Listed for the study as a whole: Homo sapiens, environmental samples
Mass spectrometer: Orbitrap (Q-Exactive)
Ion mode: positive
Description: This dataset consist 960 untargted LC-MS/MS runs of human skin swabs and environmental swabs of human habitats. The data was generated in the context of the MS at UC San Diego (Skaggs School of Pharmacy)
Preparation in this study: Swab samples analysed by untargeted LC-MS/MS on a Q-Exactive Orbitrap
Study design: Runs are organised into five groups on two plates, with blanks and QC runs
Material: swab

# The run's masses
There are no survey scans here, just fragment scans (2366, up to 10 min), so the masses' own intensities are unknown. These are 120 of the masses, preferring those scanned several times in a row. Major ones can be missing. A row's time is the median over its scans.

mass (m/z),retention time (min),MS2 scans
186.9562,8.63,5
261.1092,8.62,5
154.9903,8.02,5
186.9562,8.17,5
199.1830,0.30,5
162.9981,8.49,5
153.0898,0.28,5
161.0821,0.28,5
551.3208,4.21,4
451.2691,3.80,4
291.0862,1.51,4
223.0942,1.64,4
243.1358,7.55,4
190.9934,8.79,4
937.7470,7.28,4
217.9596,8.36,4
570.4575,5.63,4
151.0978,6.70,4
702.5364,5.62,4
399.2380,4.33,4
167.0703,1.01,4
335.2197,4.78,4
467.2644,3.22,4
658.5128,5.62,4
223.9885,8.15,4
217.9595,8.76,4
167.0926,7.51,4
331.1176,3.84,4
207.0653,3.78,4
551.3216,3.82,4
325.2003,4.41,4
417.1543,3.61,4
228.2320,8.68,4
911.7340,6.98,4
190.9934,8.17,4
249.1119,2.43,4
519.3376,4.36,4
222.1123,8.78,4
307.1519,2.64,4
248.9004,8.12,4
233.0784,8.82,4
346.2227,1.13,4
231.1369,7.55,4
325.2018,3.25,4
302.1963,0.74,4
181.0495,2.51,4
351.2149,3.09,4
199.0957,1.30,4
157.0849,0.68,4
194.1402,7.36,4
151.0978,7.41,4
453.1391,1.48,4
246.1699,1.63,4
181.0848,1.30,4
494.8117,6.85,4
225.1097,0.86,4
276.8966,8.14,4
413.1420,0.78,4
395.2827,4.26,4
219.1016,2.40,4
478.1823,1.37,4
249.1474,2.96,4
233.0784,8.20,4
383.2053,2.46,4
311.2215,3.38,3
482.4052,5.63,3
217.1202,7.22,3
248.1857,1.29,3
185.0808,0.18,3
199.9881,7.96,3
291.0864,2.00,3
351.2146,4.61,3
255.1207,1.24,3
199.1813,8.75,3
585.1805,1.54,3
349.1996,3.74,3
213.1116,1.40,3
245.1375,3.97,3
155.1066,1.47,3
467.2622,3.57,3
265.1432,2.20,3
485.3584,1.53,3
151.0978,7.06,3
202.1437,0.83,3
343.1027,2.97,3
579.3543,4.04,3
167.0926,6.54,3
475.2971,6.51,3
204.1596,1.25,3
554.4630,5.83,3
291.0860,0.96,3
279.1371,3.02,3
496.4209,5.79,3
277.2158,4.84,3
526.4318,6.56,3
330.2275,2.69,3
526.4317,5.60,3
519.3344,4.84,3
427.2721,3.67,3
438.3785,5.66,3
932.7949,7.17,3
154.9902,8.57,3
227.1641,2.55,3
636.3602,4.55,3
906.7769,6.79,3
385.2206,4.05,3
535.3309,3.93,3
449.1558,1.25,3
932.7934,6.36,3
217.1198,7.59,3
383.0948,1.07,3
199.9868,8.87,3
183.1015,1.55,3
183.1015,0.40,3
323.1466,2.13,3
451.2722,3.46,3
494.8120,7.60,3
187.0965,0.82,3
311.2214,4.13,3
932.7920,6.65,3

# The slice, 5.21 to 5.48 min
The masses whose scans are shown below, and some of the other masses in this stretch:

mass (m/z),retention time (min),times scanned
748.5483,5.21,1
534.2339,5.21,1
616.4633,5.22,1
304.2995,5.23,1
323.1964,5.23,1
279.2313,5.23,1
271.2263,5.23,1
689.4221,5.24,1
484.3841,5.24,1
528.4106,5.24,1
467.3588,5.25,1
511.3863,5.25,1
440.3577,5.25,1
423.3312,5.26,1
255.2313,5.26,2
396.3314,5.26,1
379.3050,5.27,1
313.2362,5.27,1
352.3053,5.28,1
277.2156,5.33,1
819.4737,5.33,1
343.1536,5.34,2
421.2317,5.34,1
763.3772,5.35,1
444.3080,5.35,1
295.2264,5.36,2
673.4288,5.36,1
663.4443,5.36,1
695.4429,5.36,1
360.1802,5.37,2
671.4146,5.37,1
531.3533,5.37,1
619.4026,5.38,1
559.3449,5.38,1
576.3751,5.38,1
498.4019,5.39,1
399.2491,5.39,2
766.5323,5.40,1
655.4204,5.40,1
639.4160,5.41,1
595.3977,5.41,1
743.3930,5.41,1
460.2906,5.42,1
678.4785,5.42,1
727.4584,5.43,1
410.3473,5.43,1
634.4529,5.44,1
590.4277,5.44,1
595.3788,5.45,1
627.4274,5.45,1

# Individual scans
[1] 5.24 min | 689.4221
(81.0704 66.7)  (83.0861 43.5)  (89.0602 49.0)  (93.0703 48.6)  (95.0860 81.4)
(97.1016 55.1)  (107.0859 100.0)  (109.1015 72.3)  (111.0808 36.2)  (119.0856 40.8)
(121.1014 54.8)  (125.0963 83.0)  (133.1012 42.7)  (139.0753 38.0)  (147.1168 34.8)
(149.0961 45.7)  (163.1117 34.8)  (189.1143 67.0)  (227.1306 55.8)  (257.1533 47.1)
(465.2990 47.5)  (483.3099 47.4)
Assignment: Tentative composition C34H61N2O12+. Another ion of the same compound would help confirm this. (p = 0.87).
Assigned peaks:
  257.1533: C17H21O2+
  227.1306: C15H17NO+•
  189.1143: C12H15NO+•
  163.1117: C11H15O+
  147.1168: C11H15+
  139.0753: C8H11O2+
  133.1012: C10H13+
  119.0856: C9H11+
  111.0808: C7H11O+
  109.1015: C8H13+
  107.0859: C8H11+
  97.1016: C7H13+
  95.0860: C7H11+
  93.0703: C7H9+
  89.0602: C4H9O2+
  83.0861: C6H11+
  81.0704: C6H9+

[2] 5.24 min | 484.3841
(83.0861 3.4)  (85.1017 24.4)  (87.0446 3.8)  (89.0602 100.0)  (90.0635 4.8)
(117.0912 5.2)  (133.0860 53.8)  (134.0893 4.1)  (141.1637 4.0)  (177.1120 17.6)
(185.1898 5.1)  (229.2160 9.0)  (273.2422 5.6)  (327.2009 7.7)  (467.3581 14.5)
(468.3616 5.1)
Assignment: Tentatively CCCCCCCCCCOCCOCCOCCOCCOCCOCCOCCO or a related isomer (C24H50O8, [M+NH4]+). (p = 0.51). Likely class: Organooxygen compounds.
Assigned peaks:
  467.3581: C24H51O8+ (NH3 lost)
  327.2009: C14H31O8+ (C10H23N lost)
  229.2160: C14H29O2+
  185.1898: C12H25O+
  177.1120: C8H17O4+
  141.1637: C10H21+
  133.0860: C6H13O3+
  117.0912: C6H13O2+
  89.0602: C4H9O2+
  85.1017: C6H13+

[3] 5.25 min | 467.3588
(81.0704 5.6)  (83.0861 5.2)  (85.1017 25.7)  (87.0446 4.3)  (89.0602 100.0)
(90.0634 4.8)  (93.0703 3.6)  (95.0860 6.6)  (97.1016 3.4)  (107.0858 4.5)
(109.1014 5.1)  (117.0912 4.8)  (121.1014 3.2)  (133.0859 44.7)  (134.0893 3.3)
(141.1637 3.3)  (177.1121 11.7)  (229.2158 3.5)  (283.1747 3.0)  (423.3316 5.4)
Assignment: Elutes with scan 2, and together they fit one molecule, C24H50O8, as [M+NH4]+ there and [M+H]+ here. The ion is then C24H51O8+.
Assigned peaks:
  423.3316: C22H47O7+ (C2H4O lost)
  177.1121: C8H17O4+
  133.0859: C6H13O3+
  117.0912: C6H13O2+
  109.1014: C8H13+
  107.0858: C8H11+
  95.0860: C7H11+
  89.0602: C4H9O2+
  87.0446: C4H7O2+
  85.1017: C6H13+
  83.0861: C6H11+
  81.0704: C6H9+

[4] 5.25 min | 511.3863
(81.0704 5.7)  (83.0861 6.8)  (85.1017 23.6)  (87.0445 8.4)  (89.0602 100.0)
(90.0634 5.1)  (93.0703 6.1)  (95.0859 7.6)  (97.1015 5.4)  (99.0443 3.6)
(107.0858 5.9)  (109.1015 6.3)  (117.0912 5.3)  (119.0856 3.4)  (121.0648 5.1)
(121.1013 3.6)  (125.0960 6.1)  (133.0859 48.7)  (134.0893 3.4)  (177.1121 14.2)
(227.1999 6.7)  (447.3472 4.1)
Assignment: Tentative composition C26H55O9+. (p = 0.64).
Ranked candidates for C26H54O9 [M+H]+:
  CCCCCCCCCCOCCOCCOCCOCCOCCOCCOCCOCCO, p=32%
  CC(C)CCCCCCCOCCOCCOCCOCCOCCOCCOCCOCCO, p=3%
  something else, p=65%
Assigned peaks:
  227.1999: C14H27O2+
  177.1121: C8H17O4+
  133.0859: C6H13O3+
  121.0648: C8H9O+
  117.0912: C6H13O2+
  109.1015: C8H13+
  107.0858: C8H11+
  97.1015: C7H13+
  95.0859: C7H11+
  93.0703: C7H9+
  89.0602: C4H9O2+
  87.0445: C4H7O2+
  85.1017: C6H13+
  83.0861: C6H11+
  81.0704: C6H9+

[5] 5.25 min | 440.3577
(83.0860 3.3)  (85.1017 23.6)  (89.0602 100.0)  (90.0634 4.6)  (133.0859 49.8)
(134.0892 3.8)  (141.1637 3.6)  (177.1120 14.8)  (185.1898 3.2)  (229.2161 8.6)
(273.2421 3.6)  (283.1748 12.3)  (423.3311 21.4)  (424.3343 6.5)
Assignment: Tentatively CCCCCCCCCCOCCOCCOCCOCCOCCOCCO or a related isomer (C22H46O7, [M+NH4]+). (p = 0.51).
Ranked candidates for C22H46O7 [M+NH4]+:
  CCCCCCCCCCOCCOCCOCCOCCOCCOCCO, p=40%
  CC(C)CCCCCCCOCCOCCOCCOCCOCCOCCO, p=6%
  something else, p=54%
Assigned peaks:
  423.3311: C22H47O7+ (NH3 lost)
  283.1748: C12H27O7+ (C10H23N lost)
  229.2161: C14H29O2+
  177.1120: C8H17O4+
  133.0859: C6H13O3+
  89.0602: C4H9O2+
  85.1017: C6H13+

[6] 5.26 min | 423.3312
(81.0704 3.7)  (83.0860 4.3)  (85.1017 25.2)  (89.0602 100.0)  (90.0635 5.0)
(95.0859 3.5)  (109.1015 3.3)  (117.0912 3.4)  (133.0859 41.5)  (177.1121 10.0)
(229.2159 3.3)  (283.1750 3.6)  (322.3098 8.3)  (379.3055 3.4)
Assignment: Elutes with scan 5, and the two masses fit one molecule, C22H46O7, as [M+NH4]+ there and [M+H]+ here. Tentatively CCCCCCCCCCOCCOCCOCCOCCOCCOCCO or a related isomer (C22H46O7, [M+H]+). (p = 0.61). Likely class: Organooxygen compounds.
Assigned peaks:
  177.1121: C8H17O4+
  133.0859: C6H13O3+
  89.0602: C4H9O2+
  85.1017: C6H13+
  83.0860: C6H11+

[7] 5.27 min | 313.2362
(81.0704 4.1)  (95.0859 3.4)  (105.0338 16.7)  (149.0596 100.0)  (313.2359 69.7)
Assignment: Tentative composition C18H33O4+. A better scan would help confirm this. (p = 0.88).
Assigned peaks:
  313.2359: C18H33O4+ (precursor)
  149.0596: C9H9O2+
  105.0338: C7H5O+
  81.0704: C6H9+

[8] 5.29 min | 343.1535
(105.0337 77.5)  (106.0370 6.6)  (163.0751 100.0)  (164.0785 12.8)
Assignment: [M+H]+ of C20H22O5; best candidate, uncertain: Di(propylene glycol) dibenzoate, CC(COCC(C)OC(=O)c1ccccc1)OC(=O)c1ccccc1. (p = 0.61).
Ranked candidates for C20H22O5 [M+H]+:
  Di(propylene glycol) dibenzoate, CC(COCC(C)OC(=O)c1ccccc1)OC(=O)c1ccccc1, p=61%
  2-(2-benzoyloxypropoxy)propyl benzoate, CC(COC(=O)c1ccccc1)OCC(C)OC(=O)c1ccccc1, p=11%
  3-(3-benzoyloxypropoxy)propyl benzoate, O=C(OCCCOCCCOC(=O)c1ccccc1)c1ccccc1, p=10%
  2-(1-benzoyloxypropan-2-yloxy)propyl benzoate, CC(COC(=O)c1ccccc1)OC(C)COC(=O)c1ccccc1, p=9%
  something else, p=9%
Assigned peaks:
  163.0751: C10H11O2+ (C10H12O3 lost)
  105.0337: C7H5O+

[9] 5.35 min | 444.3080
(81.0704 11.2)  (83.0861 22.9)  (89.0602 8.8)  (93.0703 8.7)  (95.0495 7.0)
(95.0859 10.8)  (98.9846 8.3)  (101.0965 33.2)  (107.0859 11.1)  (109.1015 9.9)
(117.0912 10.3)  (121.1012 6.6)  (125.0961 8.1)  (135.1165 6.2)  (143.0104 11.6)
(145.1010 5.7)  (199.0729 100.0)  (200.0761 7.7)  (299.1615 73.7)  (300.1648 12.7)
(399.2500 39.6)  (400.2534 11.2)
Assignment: C20H47NO7P+; most likely C20H43O7P as [M+NH4]+. No structure assigned. (p = 0.81).
Ranked candidates for C20H43O7P [M+NH4]+:
  CCCCCCOCCOP(=O)(OCCOCCCC)OCCOCCCC (in silico), p=10%
  something else, p=90%
Assigned peaks:
  399.2500: C18H40O7P+ (C2H7N lost)
  299.1615: C12H28O6P+ (C8H19NO lost)
  199.0729: C6H16O5P+
  145.1010: C11H13+
  143.0104: C2H8O5P+
  135.1165: C10H15+
  117.0912: C6H13O2+
  109.1015: C8H13+
  107.0859: C8H11+
  101.0965: C6H13O+
  98.9846: H4O4P+
  95.0859: C7H11+
  95.0495: C6H7O+
  93.0703: C7H9+
  89.0602: C4H9O2+
  83.0861: C6H11+
  81.0704: C6H9+

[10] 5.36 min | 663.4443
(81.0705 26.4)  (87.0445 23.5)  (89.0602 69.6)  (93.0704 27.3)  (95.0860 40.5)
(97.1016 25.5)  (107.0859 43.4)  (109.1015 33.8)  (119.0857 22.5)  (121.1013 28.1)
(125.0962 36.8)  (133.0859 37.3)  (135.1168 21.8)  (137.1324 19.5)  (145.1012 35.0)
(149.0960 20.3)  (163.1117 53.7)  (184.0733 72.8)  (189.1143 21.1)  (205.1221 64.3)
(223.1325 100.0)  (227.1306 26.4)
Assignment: Small ions: 145.1012 C11H13+, 137.1324 C10H17+, 135.1168 C10H15+, 119.0857 C9H11+, 109.1015 C8H13+, 107.0859 C8H11+, 97.1016 C7H13+, 95.0860 C7H11+, 93.0704 C7H9+, 89.0602 C4H9O2+, 87.0445 C4H7O2+, 81.0705 C6H9+. Tentative formulas, best first: C38H63O9+, score 0.21.

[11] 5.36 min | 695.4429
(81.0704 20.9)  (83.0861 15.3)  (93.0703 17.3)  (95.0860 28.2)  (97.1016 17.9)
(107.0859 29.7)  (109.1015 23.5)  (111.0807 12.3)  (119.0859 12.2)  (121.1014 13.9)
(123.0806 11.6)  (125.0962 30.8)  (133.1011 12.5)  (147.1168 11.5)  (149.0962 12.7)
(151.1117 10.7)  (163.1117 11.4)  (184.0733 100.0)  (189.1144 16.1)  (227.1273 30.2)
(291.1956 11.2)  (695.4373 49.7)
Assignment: Small ions: 147.1168 C11H15+, 133.1011 C10H13+, 119.0859 C9H11+, 111.0807 C7H11O+, 109.1015 C8H13+, 107.0859 C8H11+, 97.1016 C7H13+, 95.0860 C7H11+, 93.0703 C7H9+, 83.0861 C6H11+, 81.0704 C6H9+.

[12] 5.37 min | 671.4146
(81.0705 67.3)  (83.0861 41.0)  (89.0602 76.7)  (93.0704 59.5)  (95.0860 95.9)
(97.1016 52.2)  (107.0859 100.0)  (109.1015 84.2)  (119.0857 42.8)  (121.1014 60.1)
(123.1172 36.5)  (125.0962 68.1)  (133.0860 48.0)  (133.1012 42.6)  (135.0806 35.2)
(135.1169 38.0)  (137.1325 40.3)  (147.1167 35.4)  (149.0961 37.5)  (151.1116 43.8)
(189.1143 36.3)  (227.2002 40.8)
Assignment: Tentative formulas, best first: C39H59O9+, score 0.66. If right, neutral C39H58O9, [M+H]+. Under C39H59O9+: fragment formulas: 227.2002 C14H27O2+, 151.1116 C10H15O+, 147.1167 C11H15+, 137.1325 C10H17+, 135.1169 C10H15+, 133.1012 C10H13+, 123.1172 C9H15+, 119.0857 C9H11+, 109.1015 C8H13+, 107.0859 C8H11+, 97.1016 C7H13+, 95.0860 C7H11+, 93.0704 C7H9+, 83.0861 C6H11+, 81.0705 C6H9+.

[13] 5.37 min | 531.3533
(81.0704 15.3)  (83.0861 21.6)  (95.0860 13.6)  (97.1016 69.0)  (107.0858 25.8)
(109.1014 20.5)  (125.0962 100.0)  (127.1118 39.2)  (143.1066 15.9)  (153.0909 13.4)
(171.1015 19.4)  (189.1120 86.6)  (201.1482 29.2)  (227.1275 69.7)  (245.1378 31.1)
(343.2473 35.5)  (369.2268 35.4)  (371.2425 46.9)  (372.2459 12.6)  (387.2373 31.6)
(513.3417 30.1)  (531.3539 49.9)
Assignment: Tentative composition C28H51O9+.
Assigned peaks:
  531.3539: C28H51O9+ (precursor)
  513.3417: C28H49O8+ (H2O lost)
  387.2373: C20H35O7+ (C8H16O2 lost)
  371.2425: C20H35O6+ (C8H16O3 lost)
  369.2268: C20H33O6+ (C8H18O3 lost)
  343.2473: C19H35O5+ (C9H16O4 lost)
  245.1378: C12H21O5+
  227.1275: C12H19O4+
  201.1482: C11H21O3+
  189.1120: C9H17O4+
  171.1015: C9H15O3+
  153.0909: C9H13O2+
  143.1066: C8H15O2+
  127.1118: C8H15O+
  109.1014: C8H13+
  107.0858: C8H11+
  97.1016: C7H13+
  95.0860: C7H11+
  83.0861: C6H11+
  81.0704: C6H9+

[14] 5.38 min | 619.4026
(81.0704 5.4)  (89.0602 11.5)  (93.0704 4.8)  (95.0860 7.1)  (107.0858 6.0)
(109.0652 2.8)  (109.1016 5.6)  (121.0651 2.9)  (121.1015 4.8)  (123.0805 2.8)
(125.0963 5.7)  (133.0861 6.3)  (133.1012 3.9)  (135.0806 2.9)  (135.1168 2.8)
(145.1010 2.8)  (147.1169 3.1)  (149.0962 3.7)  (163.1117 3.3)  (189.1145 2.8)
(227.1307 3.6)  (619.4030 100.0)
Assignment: Small ions: 147.1169 C11H15+, 145.1010 C11H13+, 135.1168 C10H15+, 133.1012 C10H13+, 133.0861 C6H13O3+, 121.0651 C8H9O+, 109.1016 C8H13+, 109.0652 C7H9O+, 107.0858 C8H11+, 95.0860 C7H11+, 93.0704 C7H9+, 89.0602 C4H9O2+, 81.0704 C6H9+.

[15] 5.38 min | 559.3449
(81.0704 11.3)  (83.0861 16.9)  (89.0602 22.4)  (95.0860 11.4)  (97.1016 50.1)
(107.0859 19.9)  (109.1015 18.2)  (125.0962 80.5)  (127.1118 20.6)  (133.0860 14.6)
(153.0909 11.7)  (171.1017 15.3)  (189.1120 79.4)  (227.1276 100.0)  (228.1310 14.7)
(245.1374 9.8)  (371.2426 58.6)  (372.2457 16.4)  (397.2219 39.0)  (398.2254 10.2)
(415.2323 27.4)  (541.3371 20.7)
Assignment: Tentative composition C29H51O10+.
Assigned peaks:
  541.3371: C29H49O9+ (H2O lost)
  415.2323: C21H35O8+ (C8H16O2 lost)
  397.2219: C21H33O7+ (C8H18O3 lost)
  371.2426: C20H35O6+ (C9H16O4 lost)
  245.1374: C12H21O5+
  227.1276: C12H19O4+
  189.1120: C9H17O4+
  171.1017: C9H15O3+
  153.0909: C9H13O2+
  133.0860: C6H13O3+
  127.1118: C8H15O+
  109.1015: C8H13+
  107.0859: C8H11+
  97.1016: C7H13+
  95.0860: C7H11+
  89.0602: C4H9O2+
  83.0861: C6H11+
  81.0704: C6H9+

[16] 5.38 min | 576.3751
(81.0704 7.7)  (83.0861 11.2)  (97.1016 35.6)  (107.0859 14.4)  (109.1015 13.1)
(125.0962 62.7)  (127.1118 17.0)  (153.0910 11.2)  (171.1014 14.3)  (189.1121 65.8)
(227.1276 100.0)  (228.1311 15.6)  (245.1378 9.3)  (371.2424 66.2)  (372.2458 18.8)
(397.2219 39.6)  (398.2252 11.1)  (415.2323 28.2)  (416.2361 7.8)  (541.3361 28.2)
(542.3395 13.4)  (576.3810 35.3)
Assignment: Tentative composition C29H54NO10+.
Assigned peaks:
  576.3810: C29H54NO10+ (precursor)
  541.3361: C29H49O9+ (H2O + NH3 lost)
  415.2323: C21H35O8+ (C8H19NO2 lost)
  371.2424: C20H35O6+
  245.1378: C12H21O5+
  227.1276: C12H19O4+
  189.1121: C9H17O4+
  171.1014: C9H15O3+
  153.0910: C9H13O2+
  127.1118: C8H15O+
  109.1015: C8H13+
  107.0859: C8H11+
  97.1016: C7H13+
  83.0861: C6H11+
  81.0704: C6H9+

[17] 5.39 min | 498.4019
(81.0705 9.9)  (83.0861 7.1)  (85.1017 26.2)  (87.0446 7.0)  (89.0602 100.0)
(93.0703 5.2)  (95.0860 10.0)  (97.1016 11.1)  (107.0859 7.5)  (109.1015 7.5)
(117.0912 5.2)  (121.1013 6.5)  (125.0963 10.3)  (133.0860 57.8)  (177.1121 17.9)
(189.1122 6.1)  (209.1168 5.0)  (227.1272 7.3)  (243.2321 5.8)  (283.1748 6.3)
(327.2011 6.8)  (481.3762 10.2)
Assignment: Tentatively CCCCCCCCCCCOCCOCCOCCOCCOCCOCCOCCO or a related isomer (C25H52O8, [M+NH4]+). (p = 0.51). Likely class: Organooxygen compounds.
Ranked candidates for C25H52O8 [M+NH4]+:
  CCCCCCCCCCCOCCOCCOCCOCCOCCOCCOCCO, p=37%
  something else, p=63%
Assigned peaks:
  481.3762: C25H53O8+ (NH3 lost)
  327.2011: C14H31O8+ (C11H25N lost)
  283.1748: C12H27O7+
  243.2321: C15H31O2+
  227.1272: C12H19O4+
  209.1168: C12H17O3+
  189.1122: C9H17O4+
  177.1121: C8H17O4+
  133.0860: C6H13O3+
  117.0912: C6H13O2+
  109.1015: C8H13+
  107.0859: C8H11+
  97.1016: C7H13+
  95.0860: C7H11+
  93.0703: C7H9+
  89.0602: C4H9O2+
  87.0446: C4H7O2+
  85.1017: C6H13+
  83.0861: C6H11+
  81.0705: C6H9+

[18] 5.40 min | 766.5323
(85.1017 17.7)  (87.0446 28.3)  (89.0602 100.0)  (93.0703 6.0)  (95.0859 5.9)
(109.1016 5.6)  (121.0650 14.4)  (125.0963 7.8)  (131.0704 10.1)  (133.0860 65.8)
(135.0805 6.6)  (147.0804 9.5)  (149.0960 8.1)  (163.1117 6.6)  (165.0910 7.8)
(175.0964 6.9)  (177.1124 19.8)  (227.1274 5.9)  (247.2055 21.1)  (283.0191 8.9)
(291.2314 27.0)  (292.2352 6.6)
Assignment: Tentatively CCCCCCCCCc1ccc(OCCOCCOCCOCCOCCOCCOCCOCCOCCOCCOCCOCCO)cc1 or a related isomer (C39H72O13, [M+NH4]+). (p = 0.52).
Ranked candidates for C39H72O13 [M+NH4]+:
  CCCCCCCCCc1ccc(OCCOCCOCCOCCOCCOCCOCCOCCOCCOCCOCCOCCO)cc1, p=33%
  CCCCCCC(C)(C)c1ccc(OCCOCCOCCOCCOCCOCCOCCOCCOCCOCCOCCOCCO)cc1, p=4%
  something else, p=63%
Assigned peaks:
  291.2314: C19H31O2+
  247.2055: C17H27O+
  227.1274: C12H19O4+
  177.1124: C8H17O4+
  175.0964: C8H15O4+
  165.0910: C10H13O2+
  163.1117: C11H15O+
  147.0804: C10H11O+
  133.0860: C6H13O3+
  131.0704: C6H11O3+
  121.0650: C8H9O+
  109.1016: C8H13+
  95.0859: C7H11+
  93.0703: C7H9+
  89.0602: C4H9O2+
  87.0446: C4H7O2+
  85.1017: C6H13+

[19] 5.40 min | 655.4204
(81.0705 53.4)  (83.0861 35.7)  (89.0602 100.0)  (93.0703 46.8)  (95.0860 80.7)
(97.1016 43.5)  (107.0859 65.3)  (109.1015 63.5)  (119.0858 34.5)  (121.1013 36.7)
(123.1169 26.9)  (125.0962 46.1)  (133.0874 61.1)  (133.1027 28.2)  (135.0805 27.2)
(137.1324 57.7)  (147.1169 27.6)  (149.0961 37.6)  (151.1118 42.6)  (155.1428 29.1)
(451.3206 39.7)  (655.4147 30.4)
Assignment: Tentative formulas, best first: C39H59O8+, score 0.60. If right, neutral C39H58O8, [M+H]+. Under C39H59O8+: fragment formulas: 451.3206 C30H43O3+, 155.1428 C10H19O+, 151.1118 C10H15O+, 147.1169 C11H15+, 137.1324 C10H17+, 123.1169 C9H15+, 119.0858 C9H11+, 109.1015 C8H13+, 107.0859 C8H11+, 97.1016 C7H13+, 95.0860 C7H11+, 93.0703 C7H9+, 83.0861 C6H11+, 81.0705 C6H9+.

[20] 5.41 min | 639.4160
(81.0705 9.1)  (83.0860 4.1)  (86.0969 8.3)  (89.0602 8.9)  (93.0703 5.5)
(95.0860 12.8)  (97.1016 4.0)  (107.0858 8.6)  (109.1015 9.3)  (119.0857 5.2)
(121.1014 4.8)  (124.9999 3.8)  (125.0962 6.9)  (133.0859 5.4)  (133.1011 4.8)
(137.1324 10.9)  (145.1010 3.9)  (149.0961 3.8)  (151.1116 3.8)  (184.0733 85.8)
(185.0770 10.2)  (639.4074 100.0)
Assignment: Small ions: 137.1324 C10H17+, 133.1011 C10H13+, 119.0857 C9H11+, 109.1015 C8H13+, 107.0858 C8H11+, 95.0860 C7H11+, 93.0703 C7H9+, 89.0602 C4H9O2+, 86.0969 C5H12N+, 81.0705 C6H9+.

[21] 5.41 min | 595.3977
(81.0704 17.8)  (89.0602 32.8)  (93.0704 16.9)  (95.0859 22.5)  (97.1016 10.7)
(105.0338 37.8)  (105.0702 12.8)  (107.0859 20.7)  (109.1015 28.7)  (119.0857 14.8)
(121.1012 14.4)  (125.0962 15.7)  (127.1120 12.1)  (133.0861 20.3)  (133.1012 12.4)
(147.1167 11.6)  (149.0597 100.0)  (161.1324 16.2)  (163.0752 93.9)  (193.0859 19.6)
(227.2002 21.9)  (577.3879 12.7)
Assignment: Mass differences fit H2O to 577.3879. Small ions: 161.1324 C12H17+, 147.1167 C11H15+, 133.1012 C10H13+, 133.0861 C6H13O3+, 127.1120 C8H15O+, 119.0857 C9H11+, 109.1015 C8H13+, 107.0859 C8H11+, 105.0702 C8H9+, 97.1016 C7H13+, 95.0859 C7H11+, 93.0704 C7H9+, 89.0602 C4H9O2+, 81.0704 C6H9+.

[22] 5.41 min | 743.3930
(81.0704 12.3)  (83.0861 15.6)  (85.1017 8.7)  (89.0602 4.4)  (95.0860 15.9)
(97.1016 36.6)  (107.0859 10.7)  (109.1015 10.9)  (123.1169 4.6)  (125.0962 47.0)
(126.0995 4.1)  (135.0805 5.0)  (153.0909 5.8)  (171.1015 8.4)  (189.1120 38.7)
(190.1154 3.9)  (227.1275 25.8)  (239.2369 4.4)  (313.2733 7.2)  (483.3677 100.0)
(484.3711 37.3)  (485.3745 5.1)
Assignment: A weak lead: PI 25:1;O2, C34H63O15P, [M+H]+. A better scan would help confirm this. (p = 0.57).
Assigned peaks:
  483.3677: C28H51O6+
  313.2733: C19H37O3+
  239.2369: C16H31O+
  227.1275: C12H19O4+
  189.1120: C9H17O4+
  171.1015: C9H15O3+
  153.0909: C9H13O2+
  123.1169: C9H15+
  109.1015: C8H13+
  107.0859: C8H11+
  97.1016: C7H13+
  95.0860: C7H11+
  89.0602: C4H9O2+
  85.1017: C6H13+
  83.0861: C6H11+
  81.0704: C6H9+

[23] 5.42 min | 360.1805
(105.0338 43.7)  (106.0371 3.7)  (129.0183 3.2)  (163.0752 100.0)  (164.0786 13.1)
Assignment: Comes out with scan 8, and together they fit one molecule, C20H22O5, as [M+H]+ there and [M+NH4]+ here. [M+NH4]+ of C20H22O5; best candidate, uncertain: Di(propylene glycol) dibenzoate, CC(COCC(C)OC(=O)c1ccccc1)OC(=O)c1ccccc1. (p = 0.63). Likely class: Benzene and substituted derivatives.
Ranked candidates for C20H22O5 [M+NH4]+:
  Di(propylene glycol) dibenzoate, CC(COCC(C)OC(=O)c1ccccc1)OC(=O)c1ccccc1, p=63%
  2-(2-benzoyloxypropoxy)propyl benzoate, CC(COC(=O)c1ccccc1)OCC(C)OC(=O)c1ccccc1, p=14%
  2-(1-benzoyloxypropan-2-yloxy)propyl benzoate, CC(COC(=O)c1ccccc1)OC(C)COC(=O)c1ccccc1, p=6%
  3-(3-benzoyloxypropoxy)propyl benzoate, O=C(OCCCOCCCOC(=O)c1ccccc1)c1ccccc1, p=4%
  something else, p=13%
Assigned peaks:
  163.0752: C10H11O2+ (C10H15NO3 lost)
  105.0338: C7H5O+

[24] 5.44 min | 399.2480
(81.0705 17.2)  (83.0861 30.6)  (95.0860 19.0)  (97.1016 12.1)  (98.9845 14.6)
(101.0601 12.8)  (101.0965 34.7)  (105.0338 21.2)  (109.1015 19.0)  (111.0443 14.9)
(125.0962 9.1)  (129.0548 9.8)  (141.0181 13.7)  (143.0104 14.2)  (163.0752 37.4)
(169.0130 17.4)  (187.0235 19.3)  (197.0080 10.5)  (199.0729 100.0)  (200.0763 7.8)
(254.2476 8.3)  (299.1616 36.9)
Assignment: [M+H]+ of C18H39O7P; best candidate, uncertain: Tri(butoxyethyl)phosphate, CCCCOCCOP(=O)(OCCOCCCC)OCCOCCCC. A better scan would help confirm this. (p = 0.51).
Ranked candidates for C18H39O7P [M+H]+:
  Tri(butoxyethyl)phosphate, CCCCOCCOP(=O)(OCCOCCCC)OCCOCCCC, p=51%
  tris[1-(2-methylpropoxy)ethyl] phosphate, CC(C)COC(C)OP(=O)(OC(C)OCC(C)C)OC(C)OCC(C)C, p=7%
  tris(3-hydroxyhexyl) phosphate, CCCC(O)CCOP(=O)(OCCC(O)CCC)OCCC(O)CCC, p=3%
  something else, p=39%
Assigned peaks:
  299.1616: C12H28O6P+ (C6H12O lost)
  199.0729: C6H16O5P+
  163.0752: C10H11O2+
  143.0104: C2H8O5P+
  141.0181: C6H5O4+
  129.0548: C6H9O3+
  111.0443: C6H7O2+
  109.1015: C8H13+
  105.0338: C7H5O+
  101.0965: C6H13O+
  101.0601: C5H9O2+
  98.9845: H4O4P+
  97.1016: C7H13+
  95.0860: C7H11+
  83.0861: C6H11+
  81.0705: C6H9+

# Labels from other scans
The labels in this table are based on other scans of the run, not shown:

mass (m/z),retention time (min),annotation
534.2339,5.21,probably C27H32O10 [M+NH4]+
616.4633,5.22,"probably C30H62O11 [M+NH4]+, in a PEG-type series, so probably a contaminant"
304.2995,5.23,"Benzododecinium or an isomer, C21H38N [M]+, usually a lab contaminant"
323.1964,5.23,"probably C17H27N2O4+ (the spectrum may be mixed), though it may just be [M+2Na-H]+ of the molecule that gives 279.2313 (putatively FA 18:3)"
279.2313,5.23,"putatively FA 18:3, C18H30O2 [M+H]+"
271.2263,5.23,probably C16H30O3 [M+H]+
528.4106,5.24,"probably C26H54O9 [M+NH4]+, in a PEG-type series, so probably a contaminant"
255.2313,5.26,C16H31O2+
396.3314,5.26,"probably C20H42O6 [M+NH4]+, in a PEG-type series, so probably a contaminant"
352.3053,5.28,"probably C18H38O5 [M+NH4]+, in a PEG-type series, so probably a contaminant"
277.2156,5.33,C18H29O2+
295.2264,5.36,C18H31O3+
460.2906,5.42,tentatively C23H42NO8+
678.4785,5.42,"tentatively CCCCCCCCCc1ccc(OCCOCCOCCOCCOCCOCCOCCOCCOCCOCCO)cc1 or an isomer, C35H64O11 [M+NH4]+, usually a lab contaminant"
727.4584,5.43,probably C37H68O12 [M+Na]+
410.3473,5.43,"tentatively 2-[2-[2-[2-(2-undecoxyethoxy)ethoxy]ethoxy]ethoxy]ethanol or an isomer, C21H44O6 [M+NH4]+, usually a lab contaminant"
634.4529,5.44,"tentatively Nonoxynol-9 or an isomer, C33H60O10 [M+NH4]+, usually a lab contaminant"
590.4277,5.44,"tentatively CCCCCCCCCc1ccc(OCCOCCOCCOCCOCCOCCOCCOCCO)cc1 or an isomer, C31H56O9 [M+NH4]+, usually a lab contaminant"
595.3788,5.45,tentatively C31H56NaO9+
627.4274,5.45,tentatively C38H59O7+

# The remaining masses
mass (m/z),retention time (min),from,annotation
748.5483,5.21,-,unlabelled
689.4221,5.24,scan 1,tentatively C34H61N2O12+
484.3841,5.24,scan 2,"tentatively CCCCCCCCCCOCCOCCOCCOCCOCCOCCOCCO or an isomer, C24H50O8 [M+NH4]+, usually a lab contaminant"
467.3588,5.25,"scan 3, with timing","probably [M+H]+ of the molecule that gives 484.3841 (tentatively CCCCCCCCCCOCCOCCOCCOCCOCCOCCOCCO or an isomer), usually a lab contaminant"
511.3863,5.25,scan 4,"tentatively C26H55O9+, in a PEG-type series, so probably a contaminant"
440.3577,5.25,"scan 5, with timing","probably [M+NH4]+ of the molecule that gives 423.3312 (tentatively CCCCCCCCCCOCCOCCOCCOCCOCCOCCO or an isomer), usually a lab contaminant"
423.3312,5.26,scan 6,"tentatively CCCCCCCCCCOCCOCCOCCOCCOCCOCCO or an isomer, C22H46O7 [M+H]+, usually a lab contaminant"
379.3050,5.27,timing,"probably [M+H]+ of the molecule that gives 396.3314 (C20H42O6), in a PEG-type series, so probably a contaminant"
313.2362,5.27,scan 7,tentatively C18H33O4+
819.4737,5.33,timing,"probably [2M+Na]+ of the molecule that gives 399.2491 (tentatively Tri(butoxyethyl)phosphate), usually a lab contaminant"
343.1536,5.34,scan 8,"tentatively Di(propylene glycol) dibenzoate, C20H22O5 [M+H]+, usually a lab contaminant"
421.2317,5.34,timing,"probably [M+Na]+ of the molecule that gives 399.2491 (tentatively Tri(butoxyethyl)phosphate), usually a lab contaminant"
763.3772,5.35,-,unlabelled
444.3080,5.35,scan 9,probably C20H43O7P [M+NH4]+
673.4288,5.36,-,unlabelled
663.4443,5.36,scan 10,unlabelled
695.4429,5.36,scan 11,unlabelled
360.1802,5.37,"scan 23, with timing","probably [M+NH4]+ of the molecule that gives 343.1536 (tentatively Di(propylene glycol) dibenzoate), usually a lab contaminant"
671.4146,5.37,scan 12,unlabelled
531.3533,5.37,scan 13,tentatively C28H51O9+
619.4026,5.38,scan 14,unlabelled
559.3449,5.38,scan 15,tentatively C29H51O10+
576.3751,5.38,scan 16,tentatively C29H54NO10+
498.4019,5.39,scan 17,"tentatively CCCCCCCCCCCOCCOCCOCCOCCOCCOCCOCCO or an isomer, C25H52O8 [M+NH4]+, usually a lab contaminant"
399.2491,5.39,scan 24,"tentatively Tri(butoxyethyl)phosphate, C18H39O7P [M+H]+, usually a lab contaminant"
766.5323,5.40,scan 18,"tentatively CCCCCCCCCc1ccc(OCCOCCOCCOCCOCCOCCOCCOCCOCCOCCOCCOCCO)cc1 or an isomer, C39H72O13 [M+NH4]+, usually a lab contaminant"
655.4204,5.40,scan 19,unlabelled
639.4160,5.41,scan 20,unlabelled
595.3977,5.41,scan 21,unlabelled
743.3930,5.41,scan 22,"tentatively PI 25:1;O2, C34H63O15P [M+H]+"

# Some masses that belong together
- At 5.24 min, 2 masses probably come from one molecule, tentatively CCCCCCCCCCOCCOCCOCCOCCOCCOCCOCCO or an isomer (C24H50O8), usually a lab contaminant: 484.3841 [M+NH4]+ and 467.3588 [M+H]+.
- At 5.26 min, 2 masses probably come from one molecule, tentatively CCCCCCCCCCOCCOCCOCCOCCOCCOCCO or an isomer (C22H46O7), usually a lab contaminant: 423.3312 [M+H]+ and 440.3577 [M+NH4]+.
- At 5.26 min, 2 masses probably come from one molecule, C20H42O6, in a PEG-type series, so probably a contaminant: 396.3314 [M+NH4]+ and 379.3050 [M+H]+.
- At 5.34 min, 2 masses probably come from one molecule, tentatively Di(propylene glycol) dibenzoate (C20H22O5), usually a lab contaminant: 343.1536 [M+H]+ and 360.1802 [M+NH4]+.
- At 5.39 min, 3 masses probably come from one molecule, tentatively Tri(butoxyethyl)phosphate (C18H39O7P), usually a lab contaminant: 399.2491 [M+H]+, 421.2317 [M+Na]+ and 819.4737 [2M+Na]+.